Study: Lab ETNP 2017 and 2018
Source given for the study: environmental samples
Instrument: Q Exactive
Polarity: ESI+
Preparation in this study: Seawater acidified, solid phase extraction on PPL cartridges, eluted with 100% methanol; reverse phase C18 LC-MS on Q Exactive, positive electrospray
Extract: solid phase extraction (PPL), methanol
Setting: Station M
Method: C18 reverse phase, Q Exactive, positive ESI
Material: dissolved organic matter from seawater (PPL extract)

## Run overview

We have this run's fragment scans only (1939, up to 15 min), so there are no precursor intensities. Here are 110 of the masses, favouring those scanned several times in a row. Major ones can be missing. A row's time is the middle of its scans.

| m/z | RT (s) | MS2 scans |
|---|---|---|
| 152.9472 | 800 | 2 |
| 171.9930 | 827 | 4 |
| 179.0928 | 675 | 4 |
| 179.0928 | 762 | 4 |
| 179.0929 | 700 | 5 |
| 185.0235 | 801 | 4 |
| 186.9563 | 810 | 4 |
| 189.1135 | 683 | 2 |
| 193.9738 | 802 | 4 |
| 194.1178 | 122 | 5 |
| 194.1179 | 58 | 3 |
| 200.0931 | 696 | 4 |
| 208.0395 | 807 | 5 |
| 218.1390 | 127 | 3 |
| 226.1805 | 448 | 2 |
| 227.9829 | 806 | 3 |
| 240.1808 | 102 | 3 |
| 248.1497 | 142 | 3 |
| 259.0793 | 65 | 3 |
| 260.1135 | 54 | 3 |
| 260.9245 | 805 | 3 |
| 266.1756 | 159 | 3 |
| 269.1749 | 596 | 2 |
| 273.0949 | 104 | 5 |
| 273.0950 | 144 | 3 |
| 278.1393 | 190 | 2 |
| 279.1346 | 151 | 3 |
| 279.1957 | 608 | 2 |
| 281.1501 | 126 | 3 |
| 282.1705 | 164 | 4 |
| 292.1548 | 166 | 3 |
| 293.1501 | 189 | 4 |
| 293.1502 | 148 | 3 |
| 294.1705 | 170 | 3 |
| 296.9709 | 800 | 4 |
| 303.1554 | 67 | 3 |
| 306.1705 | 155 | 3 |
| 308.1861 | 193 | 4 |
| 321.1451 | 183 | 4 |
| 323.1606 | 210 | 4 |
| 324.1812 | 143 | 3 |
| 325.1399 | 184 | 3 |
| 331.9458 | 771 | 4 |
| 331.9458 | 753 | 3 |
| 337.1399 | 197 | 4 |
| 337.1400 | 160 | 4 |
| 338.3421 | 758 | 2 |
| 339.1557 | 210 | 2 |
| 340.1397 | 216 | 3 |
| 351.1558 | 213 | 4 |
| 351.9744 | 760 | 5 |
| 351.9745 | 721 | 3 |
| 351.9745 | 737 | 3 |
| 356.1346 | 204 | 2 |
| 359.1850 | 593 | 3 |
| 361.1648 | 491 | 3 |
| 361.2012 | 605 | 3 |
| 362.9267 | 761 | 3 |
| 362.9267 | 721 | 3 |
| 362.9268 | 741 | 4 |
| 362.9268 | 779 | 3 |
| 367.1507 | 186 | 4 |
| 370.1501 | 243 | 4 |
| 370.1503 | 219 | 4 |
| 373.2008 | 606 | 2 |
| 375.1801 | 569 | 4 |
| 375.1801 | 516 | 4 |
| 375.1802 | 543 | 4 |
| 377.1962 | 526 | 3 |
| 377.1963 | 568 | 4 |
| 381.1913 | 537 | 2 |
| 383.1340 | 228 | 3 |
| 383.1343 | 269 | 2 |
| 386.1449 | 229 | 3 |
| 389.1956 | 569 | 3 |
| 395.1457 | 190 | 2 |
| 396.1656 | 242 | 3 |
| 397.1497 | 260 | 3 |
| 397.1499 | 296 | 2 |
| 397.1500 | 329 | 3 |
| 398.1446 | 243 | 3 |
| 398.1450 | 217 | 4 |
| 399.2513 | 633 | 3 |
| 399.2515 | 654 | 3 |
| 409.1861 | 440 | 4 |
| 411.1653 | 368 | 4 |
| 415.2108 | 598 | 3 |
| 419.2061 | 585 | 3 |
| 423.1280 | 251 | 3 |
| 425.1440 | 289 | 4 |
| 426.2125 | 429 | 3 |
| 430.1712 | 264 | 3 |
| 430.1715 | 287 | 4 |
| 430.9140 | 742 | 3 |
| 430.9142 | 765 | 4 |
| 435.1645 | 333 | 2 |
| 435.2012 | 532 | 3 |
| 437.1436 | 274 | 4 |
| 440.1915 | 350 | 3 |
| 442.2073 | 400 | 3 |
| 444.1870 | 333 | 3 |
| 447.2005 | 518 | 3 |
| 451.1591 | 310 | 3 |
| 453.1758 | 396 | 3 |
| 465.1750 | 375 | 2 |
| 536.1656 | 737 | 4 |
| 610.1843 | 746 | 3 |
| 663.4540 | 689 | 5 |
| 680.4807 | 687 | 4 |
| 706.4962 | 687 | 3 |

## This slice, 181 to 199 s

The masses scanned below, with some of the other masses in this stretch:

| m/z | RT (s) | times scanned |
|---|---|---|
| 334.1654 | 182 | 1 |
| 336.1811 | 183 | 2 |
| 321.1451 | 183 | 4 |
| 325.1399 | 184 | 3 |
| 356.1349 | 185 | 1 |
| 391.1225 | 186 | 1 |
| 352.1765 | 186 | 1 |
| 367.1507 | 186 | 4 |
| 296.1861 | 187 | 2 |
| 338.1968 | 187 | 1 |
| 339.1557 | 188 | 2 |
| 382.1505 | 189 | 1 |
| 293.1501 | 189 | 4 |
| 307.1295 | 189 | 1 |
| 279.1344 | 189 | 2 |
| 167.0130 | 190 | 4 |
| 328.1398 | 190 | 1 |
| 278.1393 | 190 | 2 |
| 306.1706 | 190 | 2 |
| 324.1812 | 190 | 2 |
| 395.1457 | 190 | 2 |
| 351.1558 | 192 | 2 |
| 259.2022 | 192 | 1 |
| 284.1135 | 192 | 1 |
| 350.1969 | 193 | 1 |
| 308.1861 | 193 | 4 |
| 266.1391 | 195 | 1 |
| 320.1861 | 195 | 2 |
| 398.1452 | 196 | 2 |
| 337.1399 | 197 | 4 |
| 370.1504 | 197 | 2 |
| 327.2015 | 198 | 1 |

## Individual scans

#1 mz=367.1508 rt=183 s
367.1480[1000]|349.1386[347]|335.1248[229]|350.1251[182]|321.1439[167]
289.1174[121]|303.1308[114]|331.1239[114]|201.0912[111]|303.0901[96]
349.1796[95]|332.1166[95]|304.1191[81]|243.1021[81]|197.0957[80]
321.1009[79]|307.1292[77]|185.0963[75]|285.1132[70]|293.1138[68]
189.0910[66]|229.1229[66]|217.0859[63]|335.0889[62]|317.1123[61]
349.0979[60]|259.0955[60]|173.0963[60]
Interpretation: Candidate ion formulas, none certain: C17H23N2O7+ 0.76. Top candidate: [M+H]+ of C17H22N2O7. Assuming C17H23N2O7+: assigned ions: 350.1251 C17H20NO7+, 349.1386 C17H21N2O6+, 335.1248 C16H19N2O6+, 321.1439 C16H21N2O5+, 307.1292 C15H19N2O5+, 304.1191 C16H18NO5+, 293.1138 C14H17N2O5+, 243.1021 C15H15O3+, 229.1229 C15H17O2+, 217.0859 C13H13O3+, 201.0912 C13H13O2+, 197.0957 C14H13O+, 189.0910 C12H13O2+, 185.0963 C13H13O+, 173.0963 C12H13O+. Losses from the precursor: NH3 to 350.1251, CH4O to 335.1248, C2H4O2 to 307.1292.

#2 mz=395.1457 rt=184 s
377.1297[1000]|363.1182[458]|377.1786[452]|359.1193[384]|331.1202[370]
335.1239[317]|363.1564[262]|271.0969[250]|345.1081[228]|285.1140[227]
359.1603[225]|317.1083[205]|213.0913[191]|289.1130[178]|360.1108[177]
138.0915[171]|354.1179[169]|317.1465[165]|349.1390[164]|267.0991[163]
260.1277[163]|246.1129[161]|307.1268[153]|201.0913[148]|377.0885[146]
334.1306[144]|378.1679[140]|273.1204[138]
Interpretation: Losses from the precursor: C2H4O2 to 335.1239. Fragments with one fitting formula: 138.0915 C8H12NO+.

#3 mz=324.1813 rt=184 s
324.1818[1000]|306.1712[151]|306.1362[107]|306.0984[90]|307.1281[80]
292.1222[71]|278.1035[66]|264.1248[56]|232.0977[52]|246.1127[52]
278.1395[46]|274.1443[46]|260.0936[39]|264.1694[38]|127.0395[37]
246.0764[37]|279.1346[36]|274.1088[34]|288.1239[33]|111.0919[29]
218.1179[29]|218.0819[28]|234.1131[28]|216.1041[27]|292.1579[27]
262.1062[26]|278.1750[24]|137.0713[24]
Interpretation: Ion formula probably C17H26NO5+.

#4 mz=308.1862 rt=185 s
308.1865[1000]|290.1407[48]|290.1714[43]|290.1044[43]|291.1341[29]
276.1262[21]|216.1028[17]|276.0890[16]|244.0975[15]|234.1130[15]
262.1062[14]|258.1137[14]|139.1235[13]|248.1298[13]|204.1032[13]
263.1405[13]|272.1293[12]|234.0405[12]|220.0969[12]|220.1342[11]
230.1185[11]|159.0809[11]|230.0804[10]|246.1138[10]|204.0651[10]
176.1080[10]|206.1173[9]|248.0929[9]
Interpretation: Ion formula probably C17H26NO4+.

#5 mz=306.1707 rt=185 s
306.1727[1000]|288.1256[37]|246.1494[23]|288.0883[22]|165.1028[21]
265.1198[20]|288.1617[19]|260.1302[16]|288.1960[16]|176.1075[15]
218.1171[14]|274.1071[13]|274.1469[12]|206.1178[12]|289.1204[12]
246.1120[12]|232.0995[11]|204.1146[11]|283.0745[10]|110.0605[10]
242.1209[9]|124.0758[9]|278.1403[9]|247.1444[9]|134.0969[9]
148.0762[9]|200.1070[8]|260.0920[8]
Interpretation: Losses from the precursor: C2H4 to 278.1403, C2H4O2 to 246.1494. Fragments with one fitting formula: 134.0969 C9H12N+, 124.0758 C7H10NO+, 110.0605 C6H8NO+.

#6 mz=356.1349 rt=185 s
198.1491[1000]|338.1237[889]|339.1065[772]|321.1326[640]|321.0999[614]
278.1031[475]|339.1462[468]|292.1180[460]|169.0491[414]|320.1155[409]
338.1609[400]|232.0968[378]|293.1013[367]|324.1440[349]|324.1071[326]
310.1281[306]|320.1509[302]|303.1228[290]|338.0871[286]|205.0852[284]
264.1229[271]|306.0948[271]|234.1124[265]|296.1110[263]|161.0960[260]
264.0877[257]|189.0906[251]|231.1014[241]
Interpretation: Ion formula probably C16H22NO8+.

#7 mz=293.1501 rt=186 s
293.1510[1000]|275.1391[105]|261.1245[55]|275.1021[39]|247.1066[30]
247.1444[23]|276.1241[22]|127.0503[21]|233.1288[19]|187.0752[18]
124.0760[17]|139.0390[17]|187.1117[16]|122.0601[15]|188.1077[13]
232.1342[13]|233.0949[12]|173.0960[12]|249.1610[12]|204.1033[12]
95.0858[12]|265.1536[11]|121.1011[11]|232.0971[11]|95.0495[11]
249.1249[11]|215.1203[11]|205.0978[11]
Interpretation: Ion formula probably C15H21N2O4+. Possibly formed in the source. Estimated probability 0.80.
Fragment ions:
95.0495 C6H7O+
95.0858 C7H11+
121.1011 C9H13+
122.0601 C7H8NO+
124.0760 C7H10NO+
127.0503 C5H7N2O2+
139.0390 C7H7O3+
173.0960 C12H13O+
187.0752 C12H11O2+
187.1117 C13H15O+
188.1077 C12H14NO+
205.0978 C11H13N2O2+ loss of C4H8O2
232.0971 C13H14NO3+ loss of C2H7NO
232.1342 C14H18NO2+ loss of CH3NO2
233.1288 C13H17N2O2+ loss of C2H4O2
247.1444 C14H19N2O2+ loss of CH2O2
249.1610 C14H21N2O2+ loss of CO2
261.1245 C14H17N2O3+ loss of CH4O
275.1391 C15H19N2O3+ loss of H2O
276.1241 C15H18NO4+ loss of NH3
293.1510 precursor

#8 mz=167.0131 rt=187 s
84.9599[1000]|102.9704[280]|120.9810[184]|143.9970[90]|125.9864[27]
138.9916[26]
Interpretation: Reads as inorganic or metal-containing ion. Estimated probability 0.80.

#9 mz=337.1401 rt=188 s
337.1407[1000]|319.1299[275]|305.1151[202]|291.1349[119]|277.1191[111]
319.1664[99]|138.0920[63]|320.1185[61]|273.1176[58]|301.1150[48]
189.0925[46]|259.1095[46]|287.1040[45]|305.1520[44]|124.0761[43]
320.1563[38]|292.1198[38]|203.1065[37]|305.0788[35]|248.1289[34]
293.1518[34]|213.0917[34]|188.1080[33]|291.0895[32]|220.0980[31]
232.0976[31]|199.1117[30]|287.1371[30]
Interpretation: Ion formula probably C16H21N2O6+. Estimated probability 0.81.
Fragment ions:
124.0761 C7H10NO+
138.0920 C8H12NO+
188.1080 C12H14NO+
199.1117 C14H15O+
203.1065 C13H15O2+
213.0917 C14H13O2+
220.0980 C12H14NO3+
232.0976 C13H14NO3+
248.1289 C14H18NO3+ loss of C2H3NO3
277.1191 C14H17N2O4+ loss of C2H4O2
287.1040 C15H15N2O4+
291.1349 C15H19N2O4+ loss of CH2O2
319.1299 C16H19N2O5+ loss of H2O
337.1407 precursor

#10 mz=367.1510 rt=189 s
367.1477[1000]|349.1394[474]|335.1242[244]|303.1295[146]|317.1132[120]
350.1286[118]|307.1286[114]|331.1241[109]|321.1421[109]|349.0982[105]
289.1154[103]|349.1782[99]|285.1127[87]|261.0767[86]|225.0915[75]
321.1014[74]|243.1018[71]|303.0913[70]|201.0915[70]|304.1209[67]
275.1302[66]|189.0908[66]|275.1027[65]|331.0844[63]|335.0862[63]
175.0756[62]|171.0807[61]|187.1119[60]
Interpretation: Losses from the precursor: H2O to 349.1394, CH4O to 335.1242.

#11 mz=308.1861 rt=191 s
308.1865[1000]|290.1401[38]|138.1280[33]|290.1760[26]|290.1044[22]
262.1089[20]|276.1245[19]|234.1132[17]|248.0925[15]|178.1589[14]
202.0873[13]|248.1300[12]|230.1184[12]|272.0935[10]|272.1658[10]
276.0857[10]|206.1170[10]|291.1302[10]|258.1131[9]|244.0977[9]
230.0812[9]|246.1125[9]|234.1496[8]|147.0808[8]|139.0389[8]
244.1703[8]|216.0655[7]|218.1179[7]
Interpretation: Likely formula C17H25NO4 ([M+H]+, ion C17H26NO4+). Estimated probability 0.77.
Fragment ions:
138.1280 C9H16N+
139.0389 C7H7O3+
147.0808 C10H11O+
178.1589 C12H20N+
206.1170 C12H16NO2+
218.1179 C13H16NO2+ loss of C4H10O2
230.1184 C14H16NO2+
234.1132 C13H16NO3+ loss of C4H10O
234.1496 C14H20NO2+ loss of C3H6O2
244.1703 C16H22NO+ loss of CH2O2 + H2O
246.1125 C14H16NO3+
272.1658 C17H22NO2+ loss of 2 H2O
290.1760 C17H24NO3+ loss of H2O
308.1865 precursor

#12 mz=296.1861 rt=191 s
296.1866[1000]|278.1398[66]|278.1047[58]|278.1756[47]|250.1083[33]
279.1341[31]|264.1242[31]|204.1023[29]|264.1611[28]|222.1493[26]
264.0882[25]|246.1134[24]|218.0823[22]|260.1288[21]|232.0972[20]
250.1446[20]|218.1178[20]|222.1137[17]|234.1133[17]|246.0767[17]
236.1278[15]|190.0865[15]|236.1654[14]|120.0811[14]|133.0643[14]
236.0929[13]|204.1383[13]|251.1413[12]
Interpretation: Ion formula probably C16H26NO4+.

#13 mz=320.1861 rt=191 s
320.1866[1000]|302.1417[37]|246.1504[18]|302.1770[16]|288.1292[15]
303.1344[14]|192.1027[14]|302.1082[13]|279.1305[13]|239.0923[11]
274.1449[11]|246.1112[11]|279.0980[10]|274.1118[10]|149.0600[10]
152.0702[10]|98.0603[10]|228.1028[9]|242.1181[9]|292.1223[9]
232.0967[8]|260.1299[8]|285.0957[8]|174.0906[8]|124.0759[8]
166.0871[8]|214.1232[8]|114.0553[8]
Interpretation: Likely formula C18H25NO4 ([M+H]+, ion C18H26NO4+).

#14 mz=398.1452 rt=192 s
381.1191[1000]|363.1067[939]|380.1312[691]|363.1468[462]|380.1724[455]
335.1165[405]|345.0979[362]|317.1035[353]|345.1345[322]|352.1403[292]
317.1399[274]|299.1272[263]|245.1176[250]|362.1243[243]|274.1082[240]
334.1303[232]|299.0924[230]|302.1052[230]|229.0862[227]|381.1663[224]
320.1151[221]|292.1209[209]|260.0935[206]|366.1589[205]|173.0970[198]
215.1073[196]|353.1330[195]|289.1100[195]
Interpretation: The ion is C18H24NO9+. A better scan would help confirm this. Estimated probability 0.97.
Fragment ions:
173.0970 C12H13O+
215.1073 C14H15O2+
229.0862 C14H13O3+
245.1176 C15H17O3+
274.1082 C15H16NO4+
299.0924 C17H15O5+
317.1035 C17H17O6+
345.0979 C18H17O7+ loss of 2 H2O + NH3
352.1403 C17H22NO7+ loss of CH2O2
362.1243 C18H20NO7+ loss of 2 H2O
363.1067 C18H19O8+ loss of H2O + NH3
381.1191 C18H21O9+ loss of NH3

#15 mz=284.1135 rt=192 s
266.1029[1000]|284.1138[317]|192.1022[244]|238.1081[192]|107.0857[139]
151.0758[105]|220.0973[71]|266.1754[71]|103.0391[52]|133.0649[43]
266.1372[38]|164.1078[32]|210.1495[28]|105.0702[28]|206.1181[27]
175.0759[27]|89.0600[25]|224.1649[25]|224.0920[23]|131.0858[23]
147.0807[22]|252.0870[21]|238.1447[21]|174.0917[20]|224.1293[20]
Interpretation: Likely formula C13H17NO6 ([M+H]+, ion C13H18NO6+). Estimated probability 0.94.
Fragment ions:
103.0391 C4H7O3+
107.0857 C8H11+
133.0649 C9H9O+
151.0758 C9H11O2+
192.1022 C11H14NO2+ loss of C2H4O4
220.0973 C12H14NO3+ loss of CH2O2 + H2O
238.1081 C12H16NO4+ loss of CH2O2
266.1029 C13H16NO5+ loss of H2O
284.1138 precursor

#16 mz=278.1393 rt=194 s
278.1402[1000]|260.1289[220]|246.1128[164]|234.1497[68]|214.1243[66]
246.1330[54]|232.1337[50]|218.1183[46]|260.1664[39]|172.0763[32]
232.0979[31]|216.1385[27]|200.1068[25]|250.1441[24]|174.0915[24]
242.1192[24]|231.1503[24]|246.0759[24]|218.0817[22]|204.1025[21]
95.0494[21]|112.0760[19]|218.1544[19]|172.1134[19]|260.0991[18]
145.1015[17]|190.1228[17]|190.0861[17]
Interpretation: The ion is C15H20NO4+. Estimated probability 0.99.
Fragment ions:
95.0494 C6H7O+
112.0760 C6H10NO+
145.1015 C11H13+
172.0763 C11H10NO+
174.0915 C11H12NO+
190.0861 C11H12NO2+ loss of C4H8O2
190.1228 C12H16NO+ loss of C3H4O3
200.1068 C13H14NO+ loss of C2H6O3
204.1025 C12H14NO2+ loss of C3H6O2
216.1385 C14H18NO+ loss of CH2O3
218.0817 C12H12NO3+ loss of C3H8O
218.1183 C13H16NO2+ loss of C2H4O2
232.0979 C13H14NO3+ loss of C2H6O
232.1337 C14H18NO2+ loss of CH2O2
234.1497 C14H20NO2+ loss of CO2
246.1128 C14H16NO3+ loss of CH4O
250.1441 C14H20NO3+ loss of CO
260.1289 C15H18NO3+ loss of H2O
278.1402 precursor

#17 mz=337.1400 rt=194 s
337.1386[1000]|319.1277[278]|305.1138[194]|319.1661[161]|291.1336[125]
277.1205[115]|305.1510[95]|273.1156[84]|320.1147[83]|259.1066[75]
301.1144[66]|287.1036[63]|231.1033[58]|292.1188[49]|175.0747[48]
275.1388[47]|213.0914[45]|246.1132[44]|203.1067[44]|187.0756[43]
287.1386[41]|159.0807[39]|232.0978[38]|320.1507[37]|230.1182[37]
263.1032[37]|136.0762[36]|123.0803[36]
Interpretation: Ion formula probably C16H21N2O6+.

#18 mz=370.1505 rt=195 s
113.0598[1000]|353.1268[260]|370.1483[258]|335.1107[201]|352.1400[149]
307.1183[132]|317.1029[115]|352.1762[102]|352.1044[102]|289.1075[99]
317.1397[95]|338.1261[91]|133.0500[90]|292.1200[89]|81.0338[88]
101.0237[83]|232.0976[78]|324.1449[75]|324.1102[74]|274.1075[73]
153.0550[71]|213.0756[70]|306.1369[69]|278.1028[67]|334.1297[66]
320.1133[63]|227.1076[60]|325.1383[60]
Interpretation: Ion formula probably C17H24NO8+. A better scan would help confirm this. Estimated probability 0.88.
Fragment ions:
81.0338 C5H5O+
101.0237 C4H5O3+
113.0598 C6H9O2+
133.0500 C5H9O4+
153.0550 C8H9O3+
213.0756 C10H13O5+
227.1076 C15H15O2+
232.0976 C13H14NO3+
274.1075 C15H16NO4+
278.1028 C14H16NO5+ loss of C3H8O3
289.1075 C16H17O5+
307.1183 C16H19O6+ loss of CH5NO2
317.1029 C17H17O6+ loss of 2 H2O + NH3
320.1133 C16H18NO6+
324.1449 C16H22NO6+ loss of CH2O2
334.1297 C17H20NO6+ loss of 2 H2O
352.1400 C17H22NO7+ loss of H2O
370.1483 precursor

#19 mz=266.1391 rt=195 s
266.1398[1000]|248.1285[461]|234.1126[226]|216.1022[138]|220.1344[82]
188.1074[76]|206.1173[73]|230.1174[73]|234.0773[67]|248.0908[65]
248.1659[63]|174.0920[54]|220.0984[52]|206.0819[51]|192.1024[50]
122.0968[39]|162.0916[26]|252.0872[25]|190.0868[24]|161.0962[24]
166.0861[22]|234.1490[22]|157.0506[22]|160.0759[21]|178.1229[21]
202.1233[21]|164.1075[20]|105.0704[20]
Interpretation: The ion is C14H20NO4+. Estimated probability 1.00.
Fragment ions:
105.0704 C8H9+
122.0968 C8H12N+
157.0506 C7H9O4+
160.0759 C10H10NO+
161.0962 C11H13O+
162.0916 C10H12NO+
164.1075 C10H14NO+
166.0861 C9H12NO2+
174.0920 C11H12NO+ loss of C3H8O3
178.1229 C11H16NO+ loss of C3H4O3
188.1074 C12H14NO+ loss of C2H6O3
190.0868 C11H12NO2+ loss of C3H8O2
192.1024 C11H14NO2+ loss of C3H6O2
202.1233 C13H16NO+ loss of CH2O2 + H2O
206.0819 C11H12NO3+ loss of C3H8O
206.1173 C12H16NO2+ loss of C2H4O2
216.1022 C13H14NO2+
220.1344 C13H18NO2+ loss of CH2O2
230.1174 C14H16NO2+ loss of 2 H2O
234.1126 C13H16NO3+ loss of CH4O
248.1285 C14H18NO3+ loss of H2O
266.1398 precursor

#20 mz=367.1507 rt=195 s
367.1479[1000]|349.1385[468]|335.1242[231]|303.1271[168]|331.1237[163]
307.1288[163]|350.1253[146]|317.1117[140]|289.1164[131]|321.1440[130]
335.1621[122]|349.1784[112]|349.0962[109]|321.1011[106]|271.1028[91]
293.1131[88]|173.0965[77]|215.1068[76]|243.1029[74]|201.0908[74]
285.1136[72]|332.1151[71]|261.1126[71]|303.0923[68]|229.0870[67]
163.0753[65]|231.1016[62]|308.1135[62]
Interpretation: Losses from the precursor: NH3 to 350.1253, CH4O to 335.1242, C2H4O2 to 307.1288.

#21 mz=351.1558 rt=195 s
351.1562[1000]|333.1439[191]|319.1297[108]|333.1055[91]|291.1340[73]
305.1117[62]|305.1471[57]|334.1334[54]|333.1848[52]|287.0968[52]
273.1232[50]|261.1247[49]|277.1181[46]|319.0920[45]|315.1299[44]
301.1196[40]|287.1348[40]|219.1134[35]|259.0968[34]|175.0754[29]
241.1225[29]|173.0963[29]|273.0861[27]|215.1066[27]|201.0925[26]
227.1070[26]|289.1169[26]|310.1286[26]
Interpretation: Ion formula probably C17H23N2O6+. Estimated probability 0.75.
Fragment ions:
173.0963 C12H13O+
175.0754 C11H11O2+
215.1066 C14H15O2+
219.1134 C12H15N2O2+
227.1070 C15H15O2+
241.1225 C16H17O2+
259.0968 C15H15O4+ loss of C2H8N2O2
273.1232 C15H17N2O3+ loss of C2H6O3
277.1181 C14H17N2O4+ loss of C3H6O2
291.1340 C15H19N2O4+ loss of C2H4O2
301.1196 C16H17N2O4+
310.1286 C15H20NO6+ loss of C2H3N
319.1297 C16H19N2O5+ loss of CH4O
333.1439 C17H21N2O5+ loss of H2O
351.1562 precursor

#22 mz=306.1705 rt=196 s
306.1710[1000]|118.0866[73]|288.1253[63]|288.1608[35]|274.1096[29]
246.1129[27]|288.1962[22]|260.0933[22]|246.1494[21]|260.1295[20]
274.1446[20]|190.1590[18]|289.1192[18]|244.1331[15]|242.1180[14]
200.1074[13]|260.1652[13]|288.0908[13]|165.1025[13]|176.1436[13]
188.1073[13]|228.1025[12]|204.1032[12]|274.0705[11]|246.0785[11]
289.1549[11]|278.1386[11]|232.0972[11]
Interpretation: The ion is C17H24NO4+. Estimated probability 0.97.
Fragment ions:
118.0866 C5H12NO2+
176.1436 C12H18N+
188.1073 C12H14NO+
190.1590 C13H20N+
200.1074 C13H14NO+
228.1025 C14H14NO2+
232.0972 C13H14NO3+ loss of C4H10O
242.1180 C15H16NO2+
244.1331 C15H18NO2+ loss of C2H6O2
246.1129 C14H16NO3+ loss of C3H8O
246.1494 C15H20NO2+ loss of C2H4O2
260.1652 C16H22NO2+ loss of CH2O2
274.1446 C16H20NO3+ loss of CH4O
278.1386 C15H20NO4+ loss of C2H4
288.1608 C17H22NO3+ loss of H2O
306.1710 precursor

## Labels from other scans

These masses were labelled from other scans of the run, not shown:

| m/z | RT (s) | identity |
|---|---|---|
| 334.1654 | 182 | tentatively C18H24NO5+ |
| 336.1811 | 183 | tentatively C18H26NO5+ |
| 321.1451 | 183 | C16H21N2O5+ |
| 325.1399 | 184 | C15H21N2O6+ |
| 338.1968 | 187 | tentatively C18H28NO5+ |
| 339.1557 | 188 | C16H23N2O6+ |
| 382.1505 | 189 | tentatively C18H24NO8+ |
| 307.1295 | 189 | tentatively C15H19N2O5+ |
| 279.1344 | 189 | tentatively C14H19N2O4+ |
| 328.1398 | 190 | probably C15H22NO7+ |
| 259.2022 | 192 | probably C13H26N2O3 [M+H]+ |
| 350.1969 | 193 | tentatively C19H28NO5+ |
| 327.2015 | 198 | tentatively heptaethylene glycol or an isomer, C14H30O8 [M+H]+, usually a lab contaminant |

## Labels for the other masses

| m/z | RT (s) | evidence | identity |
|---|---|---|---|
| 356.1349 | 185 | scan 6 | tentatively C16H22NO8+ |
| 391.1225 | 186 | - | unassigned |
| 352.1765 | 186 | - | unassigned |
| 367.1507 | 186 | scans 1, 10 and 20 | unassigned |
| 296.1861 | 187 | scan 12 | tentatively C16H26NO4+ |
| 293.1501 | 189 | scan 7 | tentatively C15H21N2O4+ |
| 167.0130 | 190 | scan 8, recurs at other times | probably an inorganic or metal-containing ion (perhaps background, or a peak's tail) |
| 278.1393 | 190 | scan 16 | C15H20NO4+ |
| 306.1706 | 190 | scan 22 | C17H24NO4+ |
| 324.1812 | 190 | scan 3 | tentatively C17H26NO5+ |
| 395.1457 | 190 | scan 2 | unassigned |
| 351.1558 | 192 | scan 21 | tentatively C17H23N2O6+ |
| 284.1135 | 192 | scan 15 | probably C13H17NO6 [M+H]+ |
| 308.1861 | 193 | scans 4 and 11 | probably C17H25NO4 [M+H]+ |
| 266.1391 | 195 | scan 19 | C14H20NO4+ |
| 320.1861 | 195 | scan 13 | probably C18H25NO4 [M+H]+ |
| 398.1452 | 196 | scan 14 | probably C18H24NO9+ |
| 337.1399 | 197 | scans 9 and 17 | tentatively C16H21N2O6+ |
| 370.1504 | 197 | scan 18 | tentatively C17H24NO8+ |